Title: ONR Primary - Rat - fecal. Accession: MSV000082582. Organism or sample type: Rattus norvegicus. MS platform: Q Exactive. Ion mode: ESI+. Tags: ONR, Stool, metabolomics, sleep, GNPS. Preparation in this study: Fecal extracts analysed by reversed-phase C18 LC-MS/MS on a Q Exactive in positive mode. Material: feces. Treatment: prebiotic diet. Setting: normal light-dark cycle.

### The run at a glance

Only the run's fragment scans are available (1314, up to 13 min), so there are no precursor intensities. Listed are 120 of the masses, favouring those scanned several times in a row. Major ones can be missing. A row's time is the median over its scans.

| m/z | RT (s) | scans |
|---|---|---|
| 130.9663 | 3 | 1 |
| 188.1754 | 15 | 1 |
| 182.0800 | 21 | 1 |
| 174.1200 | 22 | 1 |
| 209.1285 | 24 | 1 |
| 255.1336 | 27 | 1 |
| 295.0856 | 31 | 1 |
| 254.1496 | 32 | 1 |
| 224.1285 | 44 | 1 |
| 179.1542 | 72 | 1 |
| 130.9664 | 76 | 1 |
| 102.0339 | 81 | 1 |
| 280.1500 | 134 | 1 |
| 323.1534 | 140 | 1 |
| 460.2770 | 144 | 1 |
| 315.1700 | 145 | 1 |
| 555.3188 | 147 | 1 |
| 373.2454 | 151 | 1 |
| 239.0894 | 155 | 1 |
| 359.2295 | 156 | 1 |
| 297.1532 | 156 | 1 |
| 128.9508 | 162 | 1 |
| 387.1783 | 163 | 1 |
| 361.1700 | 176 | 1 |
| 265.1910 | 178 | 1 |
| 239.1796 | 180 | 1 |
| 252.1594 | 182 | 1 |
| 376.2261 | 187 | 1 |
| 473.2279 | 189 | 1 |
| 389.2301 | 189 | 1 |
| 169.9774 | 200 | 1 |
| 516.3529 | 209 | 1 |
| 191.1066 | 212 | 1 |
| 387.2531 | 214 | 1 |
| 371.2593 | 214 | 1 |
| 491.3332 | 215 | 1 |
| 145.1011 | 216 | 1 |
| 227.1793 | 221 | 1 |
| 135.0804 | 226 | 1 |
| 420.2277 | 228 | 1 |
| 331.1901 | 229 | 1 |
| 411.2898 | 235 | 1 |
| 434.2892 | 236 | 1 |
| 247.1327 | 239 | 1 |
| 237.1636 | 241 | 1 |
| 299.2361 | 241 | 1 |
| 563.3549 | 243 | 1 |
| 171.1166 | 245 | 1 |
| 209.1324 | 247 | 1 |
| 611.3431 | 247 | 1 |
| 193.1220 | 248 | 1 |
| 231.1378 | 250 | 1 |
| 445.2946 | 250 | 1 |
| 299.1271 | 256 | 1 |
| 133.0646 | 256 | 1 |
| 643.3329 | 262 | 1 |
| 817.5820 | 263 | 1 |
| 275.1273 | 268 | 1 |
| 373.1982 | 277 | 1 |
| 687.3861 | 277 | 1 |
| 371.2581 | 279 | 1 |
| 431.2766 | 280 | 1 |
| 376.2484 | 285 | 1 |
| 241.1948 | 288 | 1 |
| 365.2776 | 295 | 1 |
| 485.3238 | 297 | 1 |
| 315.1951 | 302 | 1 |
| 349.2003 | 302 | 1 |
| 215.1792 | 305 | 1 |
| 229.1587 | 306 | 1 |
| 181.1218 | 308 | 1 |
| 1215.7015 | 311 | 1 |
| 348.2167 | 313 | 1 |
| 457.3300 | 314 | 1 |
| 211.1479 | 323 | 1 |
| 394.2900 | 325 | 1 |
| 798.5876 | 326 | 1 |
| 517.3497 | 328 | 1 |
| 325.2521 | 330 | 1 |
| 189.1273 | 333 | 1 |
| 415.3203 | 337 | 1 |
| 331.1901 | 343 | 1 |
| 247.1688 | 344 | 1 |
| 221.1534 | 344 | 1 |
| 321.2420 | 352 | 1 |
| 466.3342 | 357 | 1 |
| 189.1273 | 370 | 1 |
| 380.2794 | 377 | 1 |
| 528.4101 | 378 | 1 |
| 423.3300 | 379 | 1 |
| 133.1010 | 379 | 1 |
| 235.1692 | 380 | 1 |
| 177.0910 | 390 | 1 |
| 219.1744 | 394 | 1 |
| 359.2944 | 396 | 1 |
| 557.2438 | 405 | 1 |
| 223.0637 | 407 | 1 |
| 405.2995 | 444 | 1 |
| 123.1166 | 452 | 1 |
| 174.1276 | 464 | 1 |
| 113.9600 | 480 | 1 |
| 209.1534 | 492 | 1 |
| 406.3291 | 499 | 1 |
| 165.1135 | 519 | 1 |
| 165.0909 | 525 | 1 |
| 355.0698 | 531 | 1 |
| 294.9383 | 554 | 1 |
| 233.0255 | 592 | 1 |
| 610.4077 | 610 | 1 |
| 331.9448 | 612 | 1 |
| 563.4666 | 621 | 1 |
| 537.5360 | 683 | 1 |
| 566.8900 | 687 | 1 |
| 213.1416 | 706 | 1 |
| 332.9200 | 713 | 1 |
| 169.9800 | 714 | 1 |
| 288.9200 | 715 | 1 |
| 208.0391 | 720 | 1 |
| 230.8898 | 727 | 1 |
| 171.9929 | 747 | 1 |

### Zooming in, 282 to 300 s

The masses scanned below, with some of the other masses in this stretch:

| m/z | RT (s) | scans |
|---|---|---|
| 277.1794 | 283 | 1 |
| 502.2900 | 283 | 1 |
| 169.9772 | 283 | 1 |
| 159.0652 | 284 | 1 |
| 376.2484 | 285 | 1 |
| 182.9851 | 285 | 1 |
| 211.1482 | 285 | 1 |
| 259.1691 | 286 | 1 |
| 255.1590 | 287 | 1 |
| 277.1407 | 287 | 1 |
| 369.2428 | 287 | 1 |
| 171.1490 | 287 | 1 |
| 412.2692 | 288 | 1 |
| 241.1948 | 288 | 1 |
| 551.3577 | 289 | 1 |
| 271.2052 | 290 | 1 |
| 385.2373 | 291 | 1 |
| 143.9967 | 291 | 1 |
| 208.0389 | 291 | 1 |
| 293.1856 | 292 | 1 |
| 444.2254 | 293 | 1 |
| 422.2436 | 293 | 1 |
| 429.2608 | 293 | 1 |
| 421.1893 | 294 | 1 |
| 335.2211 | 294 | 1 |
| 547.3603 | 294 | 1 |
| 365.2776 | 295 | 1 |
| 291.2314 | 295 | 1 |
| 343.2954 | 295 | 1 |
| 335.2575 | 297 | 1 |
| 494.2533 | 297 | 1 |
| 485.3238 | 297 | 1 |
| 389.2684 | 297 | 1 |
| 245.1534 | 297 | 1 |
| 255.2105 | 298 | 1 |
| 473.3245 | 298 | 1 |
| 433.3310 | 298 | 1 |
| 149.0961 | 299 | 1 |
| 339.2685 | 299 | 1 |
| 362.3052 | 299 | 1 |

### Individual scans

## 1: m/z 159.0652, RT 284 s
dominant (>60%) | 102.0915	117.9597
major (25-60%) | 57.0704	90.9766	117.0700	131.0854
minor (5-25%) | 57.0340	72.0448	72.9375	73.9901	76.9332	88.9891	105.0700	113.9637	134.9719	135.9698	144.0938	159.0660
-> Tentative composition C7H11O4+. This scan alone may not settle the call.

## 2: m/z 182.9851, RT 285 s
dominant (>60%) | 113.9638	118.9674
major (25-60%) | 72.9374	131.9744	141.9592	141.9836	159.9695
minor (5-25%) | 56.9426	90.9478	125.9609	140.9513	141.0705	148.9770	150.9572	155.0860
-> Likely inorganic or metal-containing ion. Confidence 0.80.

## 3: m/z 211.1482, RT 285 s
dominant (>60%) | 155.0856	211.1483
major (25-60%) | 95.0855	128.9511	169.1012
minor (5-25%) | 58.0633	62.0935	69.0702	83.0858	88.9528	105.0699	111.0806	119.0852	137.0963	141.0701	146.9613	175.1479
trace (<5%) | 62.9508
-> Ion formula C16H19+; adduct and structure open. Confidence 0.98.
Annotated peaks:
m/z 69.0702 C5H9+
m/z 83.0858 C6H11+
m/z 95.0855 C7H11+
m/z 105.0699 C8H9+
m/z 119.0852 C9H11+ loss of C7H8
m/z 141.0701 C11H9+ loss of C5H10
m/z 155.0856 C12H11+ loss of C4H8
m/z 169.1012 C13H13+ loss of C3H6
m/z 211.1483 precursor

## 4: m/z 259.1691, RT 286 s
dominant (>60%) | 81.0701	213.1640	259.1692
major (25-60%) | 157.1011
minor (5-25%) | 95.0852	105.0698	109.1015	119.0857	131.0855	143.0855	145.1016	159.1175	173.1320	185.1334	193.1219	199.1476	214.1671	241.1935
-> Ion formula C17H23O2+; adduct and structure open. Confidence 1.00.
Annotated peaks:
m/z 81.0701 C6H9+
m/z 95.0852 C7H11+
m/z 105.0698 C8H9+
m/z 109.1015 C8H13+
m/z 119.0857 C9H11+
m/z 131.0855 C10H11+
m/z 143.0855 C11H11+
m/z 145.1016 C11H13+
m/z 157.1011 C12H13+
m/z 159.1175 C12H15+
m/z 173.1320 C13H17+ loss of C4H6O2
m/z 185.1334 C14H17+ loss of C3H6O2
m/z 193.1219 C12H17O2+ loss of C5H6
m/z 199.1476 C15H19+ loss of C2H4O2
m/z 213.1640 C16H21+ loss of CH2O2
m/z 259.1692 precursor

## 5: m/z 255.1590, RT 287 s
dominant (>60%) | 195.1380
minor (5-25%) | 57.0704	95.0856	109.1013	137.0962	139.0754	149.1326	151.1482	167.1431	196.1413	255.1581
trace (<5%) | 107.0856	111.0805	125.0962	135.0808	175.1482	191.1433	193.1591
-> Ion formula C14H23O4+; adduct and structure open. Confidence 0.99.
Annotated peaks:
m/z 57.0704 C4H9+
m/z 95.0856 C7H11+
m/z 109.1013 C8H13+
m/z 125.0962 C8H13O+
m/z 137.0962 C9H13O+
m/z 139.0754 C8H11O2+
m/z 149.1326 C11H17+
m/z 151.1482 C11H19+
m/z 167.1431 C11H19O+ loss of C3H4O3
m/z 191.1433 C13H19O+ loss of CH2O2 + H2O
m/z 193.1591 C13H21O+ loss of CH2O3
m/z 195.1380 C12H19O2+ loss of C2H4O2
m/z 255.1581 precursor

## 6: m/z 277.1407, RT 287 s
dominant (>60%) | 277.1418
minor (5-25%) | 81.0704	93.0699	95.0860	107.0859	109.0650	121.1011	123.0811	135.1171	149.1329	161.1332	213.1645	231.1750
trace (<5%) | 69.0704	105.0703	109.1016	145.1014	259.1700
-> Likely formula C14H22O4 ([M+Na]+, ion C14H22NaO4+). Confidence 0.80.
Annotated peaks:
m/z 69.0704 C5H9+
m/z 81.0704 C6H9+
m/z 93.0699 C7H9+
m/z 95.0860 C7H11+
m/z 105.0703 C8H9+
m/z 107.0859 C8H11+
m/z 109.0650 C7H9O+
m/z 109.1016 C8H13+
m/z 121.1011 C9H13+
m/z 123.0811 C8H11O+
m/z 135.1171 C10H15+
m/z 145.1014 C11H13+
m/z 149.1329 C11H17+
m/z 161.1332 C12H17+
m/z 277.1418 precursor

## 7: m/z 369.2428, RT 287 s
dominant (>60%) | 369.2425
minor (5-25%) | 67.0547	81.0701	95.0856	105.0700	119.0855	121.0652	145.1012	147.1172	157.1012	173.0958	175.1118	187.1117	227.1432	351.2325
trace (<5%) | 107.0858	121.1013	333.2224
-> Ion formula C24H33O3+; adduct and structure open. Confidence 1.00. Class: Steroids and steroid derivatives.
Annotated peaks:
m/z 67.0547 C5H7+
m/z 81.0701 C6H9+
m/z 95.0856 C7H11+
m/z 105.0700 C8H9+
m/z 107.0858 C8H11+
m/z 119.0855 C9H11+
m/z 121.0652 C8H9O+
m/z 121.1013 C9H13+
m/z 145.1012 C11H13+
m/z 147.1172 C11H15+
m/z 157.1012 C12H13+
m/z 173.0958 C12H13O+
m/z 175.1118 C12H15O+
m/z 187.1117 C13H15O+
m/z 227.1432 C16H19O+
m/z 333.2224 C24H29O+ loss of 2 H2O
m/z 351.2325 C24H31O2+ loss of H2O
m/z 369.2425 precursor

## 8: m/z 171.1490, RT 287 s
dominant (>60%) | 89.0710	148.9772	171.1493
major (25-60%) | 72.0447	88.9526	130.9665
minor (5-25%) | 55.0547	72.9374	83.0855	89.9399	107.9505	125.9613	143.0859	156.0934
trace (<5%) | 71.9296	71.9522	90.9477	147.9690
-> [M+H]+ of C9H18N2O; best candidate, uncertain: 3-Cyclohexyl-1,1-dimethylurea, CN(C)C(=O)NC1CCCCC1.

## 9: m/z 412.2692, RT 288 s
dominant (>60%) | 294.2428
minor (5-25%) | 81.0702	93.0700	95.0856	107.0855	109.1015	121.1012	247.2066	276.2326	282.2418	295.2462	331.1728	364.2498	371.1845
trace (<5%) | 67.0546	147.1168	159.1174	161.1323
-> Ion formula C22H38NO6+; adduct and structure open. Confidence 0.97.
Annotated peaks:
m/z 67.0546 C5H7+
m/z 81.0702 C6H9+
m/z 93.0700 C7H9+
m/z 95.0856 C7H11+
m/z 107.0855 C8H11+
m/z 109.1015 C8H13+
m/z 121.1012 C9H13+
m/z 147.1168 C11H15+
m/z 159.1174 C12H15+
m/z 161.1323 C12H17+
m/z 247.2066 C17H27O+
m/z 276.2326 C18H30NO+
m/z 282.2418 C17H32NO2+
m/z 294.2428 C18H32NO2+
m/z 364.2498 C21H34NO4+ loss of CH4O2

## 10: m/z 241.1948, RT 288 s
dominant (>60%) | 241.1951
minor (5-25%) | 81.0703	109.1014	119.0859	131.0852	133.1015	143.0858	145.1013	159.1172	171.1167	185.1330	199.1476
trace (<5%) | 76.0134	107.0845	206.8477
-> Ion formula C18H25+; adduct and structure open. Confidence 1.00.
Possible structures (probability):
CC12CCCC1C1CCC3=CC(O)CCC3=C1CC2 as [M+H-H2O]+: 14%
19 norandrosterone, CC12CCC3C4CCC(O)CC4CCC3C1CCC2=O as [M+H-2H2O]+: 14%
CC1=CCC2C(C)(CCC3C(C)=CCCC32C)C1=O as [M+H-H2O]+: 8%
CC12CCC3C4=C(CCCC4)CCC3C1CCC2=O as [M+H-H2O]+: 4%
something else: 60%
Annotated peaks:
m/z 81.0703 C6H9+
m/z 109.1014 C8H13+
m/z 119.0859 C9H11+
m/z 131.0852 C10H11+
m/z 133.1015 C10H13+
m/z 143.0858 C11H11+ loss of C7H14
m/z 145.1013 C11H13+ loss of C7H12
m/z 159.1172 C12H15+ loss of C6H10
m/z 171.1167 C13H15+ loss of C5H10
m/z 185.1330 C14H17+ loss of C4H8
m/z 199.1476 C15H19+ loss of C3H6
m/z 241.1951 precursor

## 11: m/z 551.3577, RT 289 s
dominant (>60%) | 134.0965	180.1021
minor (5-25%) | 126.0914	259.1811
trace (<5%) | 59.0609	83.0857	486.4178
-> Small ions: 134.0965 C9H12N+, 126.0914 C7H12NO+.

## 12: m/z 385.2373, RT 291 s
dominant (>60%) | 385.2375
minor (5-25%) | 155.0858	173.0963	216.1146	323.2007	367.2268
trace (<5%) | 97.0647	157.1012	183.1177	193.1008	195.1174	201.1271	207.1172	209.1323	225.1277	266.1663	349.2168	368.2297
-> Ion formula C24H33O4+; adduct and structure open. Confidence 0.99. Class: Steroids and steroid derivatives.
Annotated peaks:
m/z 97.0647 C6H9O+
m/z 155.0858 C12H11+
m/z 157.1012 C12H13+
m/z 173.0963 C12H13O+
m/z 183.1177 C14H15+
m/z 193.1008 C15H13+
m/z 195.1174 C15H15+
m/z 201.1271 C14H17O+
m/z 207.1172 C16H15+
m/z 209.1323 C16H17+
m/z 216.1146 C14H16O2+•
m/z 225.1277 C16H17O+
m/z 266.1663 C19H22O+•
m/z 323.2007 C22H27O2+ loss of C2H6O2
m/z 349.2168 C24H29O2+ loss of 2 H2O
m/z 367.2268 C24H31O3+ loss of H2O
m/z 385.2375 precursor

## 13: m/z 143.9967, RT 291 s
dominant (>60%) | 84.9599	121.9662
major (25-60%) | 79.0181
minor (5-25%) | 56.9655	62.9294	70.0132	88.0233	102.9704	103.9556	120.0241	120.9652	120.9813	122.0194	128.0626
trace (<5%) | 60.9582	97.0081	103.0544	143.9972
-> Likely inorganic or metal-containing ion. This scan alone may not settle the call. Confidence 0.78.

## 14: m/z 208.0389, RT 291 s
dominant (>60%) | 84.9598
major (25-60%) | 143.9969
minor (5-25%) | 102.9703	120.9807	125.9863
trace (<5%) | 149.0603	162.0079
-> Probably not a sample metabolite as such: calcium adduct ion, CaC7H10N3O2+. Confidence 0.80.

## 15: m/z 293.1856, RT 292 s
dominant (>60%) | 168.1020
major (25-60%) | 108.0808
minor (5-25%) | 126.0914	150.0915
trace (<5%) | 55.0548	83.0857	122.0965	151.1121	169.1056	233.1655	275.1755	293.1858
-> Ion formula C16H25N2O3+; adduct and structure open. Confidence 0.98.
Annotated peaks:
m/z 83.0857 C6H11+
m/z 108.0808 C7H10N+
m/z 126.0914 C7H12NO+
m/z 150.0915 C9H12NO+
m/z 168.1020 C9H14NO2+
m/z 275.1755 C16H23N2O2+ loss of H2O
m/z 293.1858 precursor

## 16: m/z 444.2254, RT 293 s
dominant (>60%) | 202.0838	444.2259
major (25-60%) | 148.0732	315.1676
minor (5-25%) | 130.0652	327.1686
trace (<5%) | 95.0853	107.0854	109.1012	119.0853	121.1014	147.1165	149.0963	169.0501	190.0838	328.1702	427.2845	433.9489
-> Tentative composition C25H31N3NaO3+. Confidence 0.89.
Annotated peaks:
m/z 130.0652 C9H8N+
m/z 148.0732 C7H11NNaO+
m/z 202.0838 C10H13NNaO2+
m/z 315.1676 C16H24N2NaO3+
m/z 327.1686 C17H24N2NaO3+
m/z 444.2259 precursor

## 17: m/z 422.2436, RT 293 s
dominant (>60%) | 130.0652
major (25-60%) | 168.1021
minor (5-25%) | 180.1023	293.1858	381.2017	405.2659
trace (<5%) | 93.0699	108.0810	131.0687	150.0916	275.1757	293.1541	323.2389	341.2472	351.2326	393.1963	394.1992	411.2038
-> Likely formula C25H31N3O3 ([M+H]+, ion C25H32N3O3+). Confidence 0.88.
Annotated peaks:
m/z 108.0810 C7H10N+
m/z 130.0652 C9H8N+
m/z 168.1021 C9H14NO2+
m/z 180.1023 C10H14NO2+
m/z 293.1858 C16H25N2O3+

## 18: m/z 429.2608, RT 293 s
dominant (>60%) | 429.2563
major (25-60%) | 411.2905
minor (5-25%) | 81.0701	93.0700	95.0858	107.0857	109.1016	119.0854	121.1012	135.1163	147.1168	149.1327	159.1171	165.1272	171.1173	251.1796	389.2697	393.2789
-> Small ions: 171.1173 C13H15+, 159.1171 C12H15+, 149.1327 C11H17+, 147.1168 C11H15+, 135.1163 C10H15+, 121.1012 C9H13+, 119.0854 C9H11+, 109.1016 C8H13+, 107.0857 C8H11+, 95.0858 C7H11+, 93.0700 C7H9+, 81.0701 C6H9+.

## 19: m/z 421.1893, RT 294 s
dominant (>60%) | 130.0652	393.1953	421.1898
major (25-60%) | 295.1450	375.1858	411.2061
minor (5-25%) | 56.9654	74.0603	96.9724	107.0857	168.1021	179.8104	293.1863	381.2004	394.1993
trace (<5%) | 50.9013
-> Neutral losses: CO to 393.1953. Small ions: 130.0652 C9H8N+, 107.0857 C8H11+, 74.0603 C3H8NO+. Formula candidates: C28H25N2O2+, score 0.13.

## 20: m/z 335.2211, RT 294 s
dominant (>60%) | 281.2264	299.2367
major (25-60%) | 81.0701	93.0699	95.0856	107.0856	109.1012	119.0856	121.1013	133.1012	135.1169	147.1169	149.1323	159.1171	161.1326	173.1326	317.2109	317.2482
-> Tentative composition C20H31O4+. Confidence 0.59.
Annotated peaks:
m/z 81.0701 C6H9+
m/z 93.0699 C7H9+
m/z 95.0856 C7H11+
m/z 107.0856 C8H11+
m/z 109.1012 C8H13+
m/z 119.0856 C9H11+
m/z 121.1013 C9H13+
m/z 133.1012 C10H13+
m/z 135.1169 C10H15+
m/z 147.1169 C11H15+
m/z 149.1323 C11H17+
m/z 159.1171 C12H15+
m/z 161.1326 C12H17+
m/z 173.1326 C13H17+
m/z 317.2109 C20H29O3+ loss of H2O

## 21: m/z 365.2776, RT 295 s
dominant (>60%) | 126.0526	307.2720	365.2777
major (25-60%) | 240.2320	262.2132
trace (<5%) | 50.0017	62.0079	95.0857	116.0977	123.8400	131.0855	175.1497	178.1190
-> [M+Na]+ of C19H38N2O3: Lauramidopropyl betaine, CCCCCCCCCCCC(=O)NCCC[N+](C)(C)CC(=O)[O-], or an isomer much like it. Confidence 0.93. Class: Carboxylic acids and derivatives.
Annotated peaks:
m/z 50.0017 C3N+
m/z 95.0857 C7H11+
m/z 126.0526 C4H9NNaO2+
m/z 131.0855 C10H11+
m/z 240.2320 C15H30NO+
m/z 262.2132 C15H29NNaO+
m/z 307.2720 C17H36N2NaO+ loss of C2H2O2
m/z 365.2777 precursor

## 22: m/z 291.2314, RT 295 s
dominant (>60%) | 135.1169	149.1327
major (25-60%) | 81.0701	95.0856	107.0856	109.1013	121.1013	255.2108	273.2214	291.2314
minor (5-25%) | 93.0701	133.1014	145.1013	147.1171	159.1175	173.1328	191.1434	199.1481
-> Likely formula C19H30O2 ([M+H]+, ion C19H31O2+). Confidence 0.72.
Possible structures for C19H30O2 [M+H]+ (probability):
androst-5-en-3beta,17beta-diol, CC12CCC(O)CC1=CCC1C2CCC2(C)C(O)CCC12: 11%
something else: 89%
Annotated peaks:
m/z 81.0701 C6H9+
m/z 93.0701 C7H9+
m/z 95.0856 C7H11+
m/z 107.0856 C8H11+
m/z 109.1013 C8H13+
m/z 121.1013 C9H13+
m/z 133.1014 C10H13+
m/z 135.1169 C10H15+
m/z 145.1013 C11H13+
m/z 147.1171 C11H15+
m/z 149.1327 C11H17+
m/z 159.1175 C12H15+
m/z 173.1328 C13H17+
m/z 191.1434 C13H19O+
m/z 255.2108 C19H27+ loss of 2 H2O
m/z 273.2214 C19H29O+ loss of H2O
m/z 291.2314 precursor

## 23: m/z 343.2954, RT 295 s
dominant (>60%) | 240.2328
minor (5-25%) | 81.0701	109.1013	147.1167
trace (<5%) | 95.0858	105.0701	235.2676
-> Comes out with scan 21, and together they fit one molecule, C19H38N2O3, as [M+Na]+ there and [M+H]+ here. The ion is then C19H39N2O3+.
Annotated peaks:
m/z 81.0701 C6H9+
m/z 95.0858 C7H11+
m/z 105.0701 C8H9+
m/z 109.1013 C8H13+
m/z 147.1167 C11H15+
m/z 240.2328 C15H30NO+

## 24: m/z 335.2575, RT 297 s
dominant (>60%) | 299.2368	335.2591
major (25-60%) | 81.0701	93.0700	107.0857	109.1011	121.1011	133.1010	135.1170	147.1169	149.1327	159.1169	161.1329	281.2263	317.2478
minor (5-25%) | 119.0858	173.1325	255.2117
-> Tentative: 11-Keto-pregnanediol (C21H34O3, [M+H]+), CC(O)C1CCC2C3CCC4CC(O)CCC4(C)C3C(=O)CC12C, or a close isomer. Compound class: Steroids and steroid derivatives.
Annotated peaks:
m/z 107.0857 C8H11+
m/z 109.1011 C8H13+
m/z 119.0858 C9H11+
m/z 121.1011 C9H13+
m/z 133.1010 C10H13+
m/z 135.1170 C10H15+
m/z 147.1169 C11H15+
m/z 149.1327 C11H17+
m/z 159.1169 C12H15+
m/z 161.1329 C12H17+
m/z 173.1325 C13H17+
m/z 255.2117 C19H27+
m/z 281.2263 C21H29+ loss of 3 H2O
m/z 299.2368 C21H31O+ loss of 2 H2O
m/z 317.2478 C21H33O2+ loss of H2O
m/z 335.2591 precursor

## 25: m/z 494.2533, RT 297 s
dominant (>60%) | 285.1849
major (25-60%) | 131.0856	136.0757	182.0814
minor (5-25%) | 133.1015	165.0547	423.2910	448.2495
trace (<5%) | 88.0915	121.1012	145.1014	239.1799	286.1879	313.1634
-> Tentative composition C29H36NO6+. Confidence 0.78.
Annotated peaks:
m/z 121.1012 C9H13+
m/z 131.0856 C10H11+
m/z 133.1015 C10H13+
m/z 136.0757 C8H10NO+
m/z 165.0547 C9H9O3+
m/z 182.0814 C9H12NO3+
m/z 285.1849 C19H25O2+
m/z 448.2495 C28H34NO4+ loss of CH2O2

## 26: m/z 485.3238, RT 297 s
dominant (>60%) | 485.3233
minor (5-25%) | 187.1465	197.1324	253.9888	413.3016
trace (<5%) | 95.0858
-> Tentative composition C28H46NaO5+. Confidence 0.68.
Annotated peaks:
m/z 95.0858 C7H11+
m/z 197.1324 C15H17+
m/z 413.3016 C25H42NaO3+ loss of C3H4O2
m/z 485.3233 precursor

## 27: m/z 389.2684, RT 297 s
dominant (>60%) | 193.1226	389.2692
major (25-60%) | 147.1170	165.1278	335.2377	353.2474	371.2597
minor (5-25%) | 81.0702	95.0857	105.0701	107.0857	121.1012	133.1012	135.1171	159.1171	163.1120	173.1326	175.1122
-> Likely formula C24H36O4 ([M+H]+, ion C24H37O4+). Confidence 0.71. Class: Steroids and steroid derivatives.
Possible structures for C24H36O4 [M+H]+ (probability):
3beta-Hydroxy-11-oxo-5beta-chol-8-en-24-oic Acid, CC(CCC(=O)O)C1CCC2C3=C(C(=O)CC21C)C1(C)CCC(O)CC1CC3: 18%
3beta-Hydroxy-7-oxochol-5-en-24-oic Acid, CC(CCC(=O)O)C1CCC2C3C(=O)C=C4CC(O)CCC4(C)C3CCC12C: 9%
3,6-Diketocholanic acid, CC(CCC(=O)O)C1CCC2C3CC(=O)C4CC(=O)CCC4(C)C3CCC12C: 4%
something else: 69%
Annotated peaks:
m/z 81.0702 C6H9+
m/z 95.0857 C7H11+
m/z 105.0701 C8H9+
m/z 107.0857 C8H11+
m/z 121.1012 C9H13+
m/z 133.1012 C10H13+
m/z 135.1171 C10H15+
m/z 147.1170 C11H15+
m/z 159.1171 C12H15+
m/z 163.1120 C11H15O+
m/z 165.1278 C11H17O+
m/z 173.1326 C13H17+
m/z 175.1122 C12H15O+
m/z 193.1226 C12H17O2+
m/z 335.2377 C24H31O+ loss of 3 H2O
m/z 353.2474 C24H33O2+ loss of 2 H2O
m/z 371.2597 C24H35O3+ loss of H2O
m/z 389.2692 precursor

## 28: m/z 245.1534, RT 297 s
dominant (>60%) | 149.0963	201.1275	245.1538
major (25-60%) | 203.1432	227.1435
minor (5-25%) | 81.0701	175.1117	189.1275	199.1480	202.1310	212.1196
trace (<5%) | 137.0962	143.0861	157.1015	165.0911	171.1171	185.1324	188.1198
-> Ion formula C16H21O2+; adduct and structure open. Confidence 1.00. Class: Benzopyrans.
Annotated peaks:
m/z 81.0701 C6H9+
m/z 149.0963 C10H13O+ loss of C6H8O
m/z 175.1117 C12H15O+ loss of C4H6O
m/z 189.1275 C13H17O+ loss of C3H4O
m/z 199.1480 C15H19+ loss of CH2O2
m/z 201.1275 C14H17O+ loss of C2H4O
m/z 203.1432 C14H19O+ loss of C2H2O
m/z 227.1435 C16H19O+ loss of H2O
m/z 245.1538 precursor

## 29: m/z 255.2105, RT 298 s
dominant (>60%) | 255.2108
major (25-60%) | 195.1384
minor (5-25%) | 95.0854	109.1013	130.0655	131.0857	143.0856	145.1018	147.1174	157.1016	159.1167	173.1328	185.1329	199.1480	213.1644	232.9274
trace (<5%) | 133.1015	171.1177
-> Elutes with scan 22, and the two masses fit one molecule, C19H30O2, as [M+H]+ there and [M+H-2H2O]+ here. The ion is then C19H27+.
Annotated peaks:
m/z 95.0854 C7H11+
m/z 109.1013 C8H13+
m/z 131.0857 C10H11+
m/z 133.1015 C10H13+
m/z 143.0856 C11H11+
m/z 145.1018 C11H13+
m/z 147.1174 C11H15+
m/z 157.1016 C12H13+ loss of C7H14
m/z 159.1167 C12H15+ loss of C7H12
m/z 171.1177 C13H15+ loss of C6H12
m/z 173.1328 C13H17+ loss of C6H10
m/z 185.1329 C14H17+ loss of C5H10
m/z 199.1480 C15H19+ loss of C4H8
m/z 213.1644 C16H21+ loss of C3H6
m/z 255.2108 precursor

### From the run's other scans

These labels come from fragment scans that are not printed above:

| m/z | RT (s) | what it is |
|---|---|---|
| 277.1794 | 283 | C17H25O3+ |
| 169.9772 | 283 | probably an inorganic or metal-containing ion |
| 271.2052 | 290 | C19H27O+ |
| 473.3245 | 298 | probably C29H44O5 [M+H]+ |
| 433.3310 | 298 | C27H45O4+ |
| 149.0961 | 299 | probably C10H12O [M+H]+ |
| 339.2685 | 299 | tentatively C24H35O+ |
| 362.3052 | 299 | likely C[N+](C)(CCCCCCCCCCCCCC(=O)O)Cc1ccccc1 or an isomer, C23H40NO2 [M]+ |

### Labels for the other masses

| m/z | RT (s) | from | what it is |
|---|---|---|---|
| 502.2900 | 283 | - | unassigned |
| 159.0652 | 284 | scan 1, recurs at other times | tentatively C7H11O4+ (perhaps background, or a peak's tail) |
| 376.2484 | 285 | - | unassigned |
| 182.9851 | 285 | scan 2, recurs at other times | probably an inorganic or metal-containing ion (perhaps background, or a peak's tail) |
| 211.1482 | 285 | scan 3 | C16H19+ |
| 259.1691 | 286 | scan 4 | C17H23O2+ |
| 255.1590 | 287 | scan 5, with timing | probably [M+H]+ of the molecule that gives 277.1407 (C14H22O4) |
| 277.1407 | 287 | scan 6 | probably C14H22O4 [M+Na]+ |
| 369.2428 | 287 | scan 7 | C24H33O3+ |
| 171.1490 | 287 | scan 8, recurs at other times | tentatively 3-Cyclohexyl-1,1-dimethylurea, C9H18N2O [M+H]+ (perhaps background, or a peak's tail) |
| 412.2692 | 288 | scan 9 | C22H38NO6+ |
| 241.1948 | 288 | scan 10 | C18H25+ |
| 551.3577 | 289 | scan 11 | unassigned |
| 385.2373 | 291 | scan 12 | C24H33O4+ |
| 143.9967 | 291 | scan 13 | probably an inorganic or metal-containing ion |
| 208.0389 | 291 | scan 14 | probably a calcium adduct ion |
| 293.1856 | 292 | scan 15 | C16H25N2O3+ |
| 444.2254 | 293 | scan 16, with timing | probably [M+Na]+ of the molecule that gives 422.2436 (C25H31N3O3) |
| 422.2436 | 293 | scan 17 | probably C25H31N3O3 [M+H]+ |
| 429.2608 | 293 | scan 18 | unassigned |
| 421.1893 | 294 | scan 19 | unassigned |
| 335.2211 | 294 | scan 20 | tentatively C20H31O4+ |
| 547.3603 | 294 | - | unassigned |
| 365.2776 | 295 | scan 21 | Lauramidopropyl betaine or an isomer, C19H38N2O3 [M+Na]+, usually a lab contaminant |
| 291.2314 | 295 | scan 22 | probably C19H30O2 [M+H]+ |
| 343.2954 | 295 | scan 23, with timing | probably [M+H]+ of the molecule that gives 365.2776 (Lauramidopropyl betaine or an isomer), usually a lab contaminant |
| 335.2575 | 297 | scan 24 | tentatively 11-Keto-pregnanediol or an isomer, C21H34O3 [M+H]+ |
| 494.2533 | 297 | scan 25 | tentatively C29H36NO6+ |
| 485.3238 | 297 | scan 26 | tentatively C28H46NaO5+ |
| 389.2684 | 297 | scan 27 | probably C24H36O4 [M+H]+ |
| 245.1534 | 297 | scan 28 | C16H21O2+ |
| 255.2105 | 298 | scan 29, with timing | probably [M+H-2H2O]+ of the molecule that gives 291.2314 (C19H30O2) |

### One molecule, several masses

- At 287 s, 2 masses probably come from one molecule, C14H22O4: 277.1407 [M+Na]+ and 255.1590 [M+H]+.
- At 293 s, 2 masses probably come from one molecule, C25H31N3O3: 422.2436 [M+H]+ and 444.2254 [M+Na]+.
- At 295 s, 2 masses probably come from one molecule, Lauramidopropyl betaine or an isomer (C19H38N2O3), usually a lab contaminant: 365.2776 [M+Na]+ and 343.2954 [M+H]+.
- At 295 s, 2 masses probably come from one molecule, C19H30O2: 291.2314 [M+H]+ and 255.2105 [M+H-2H2O]+.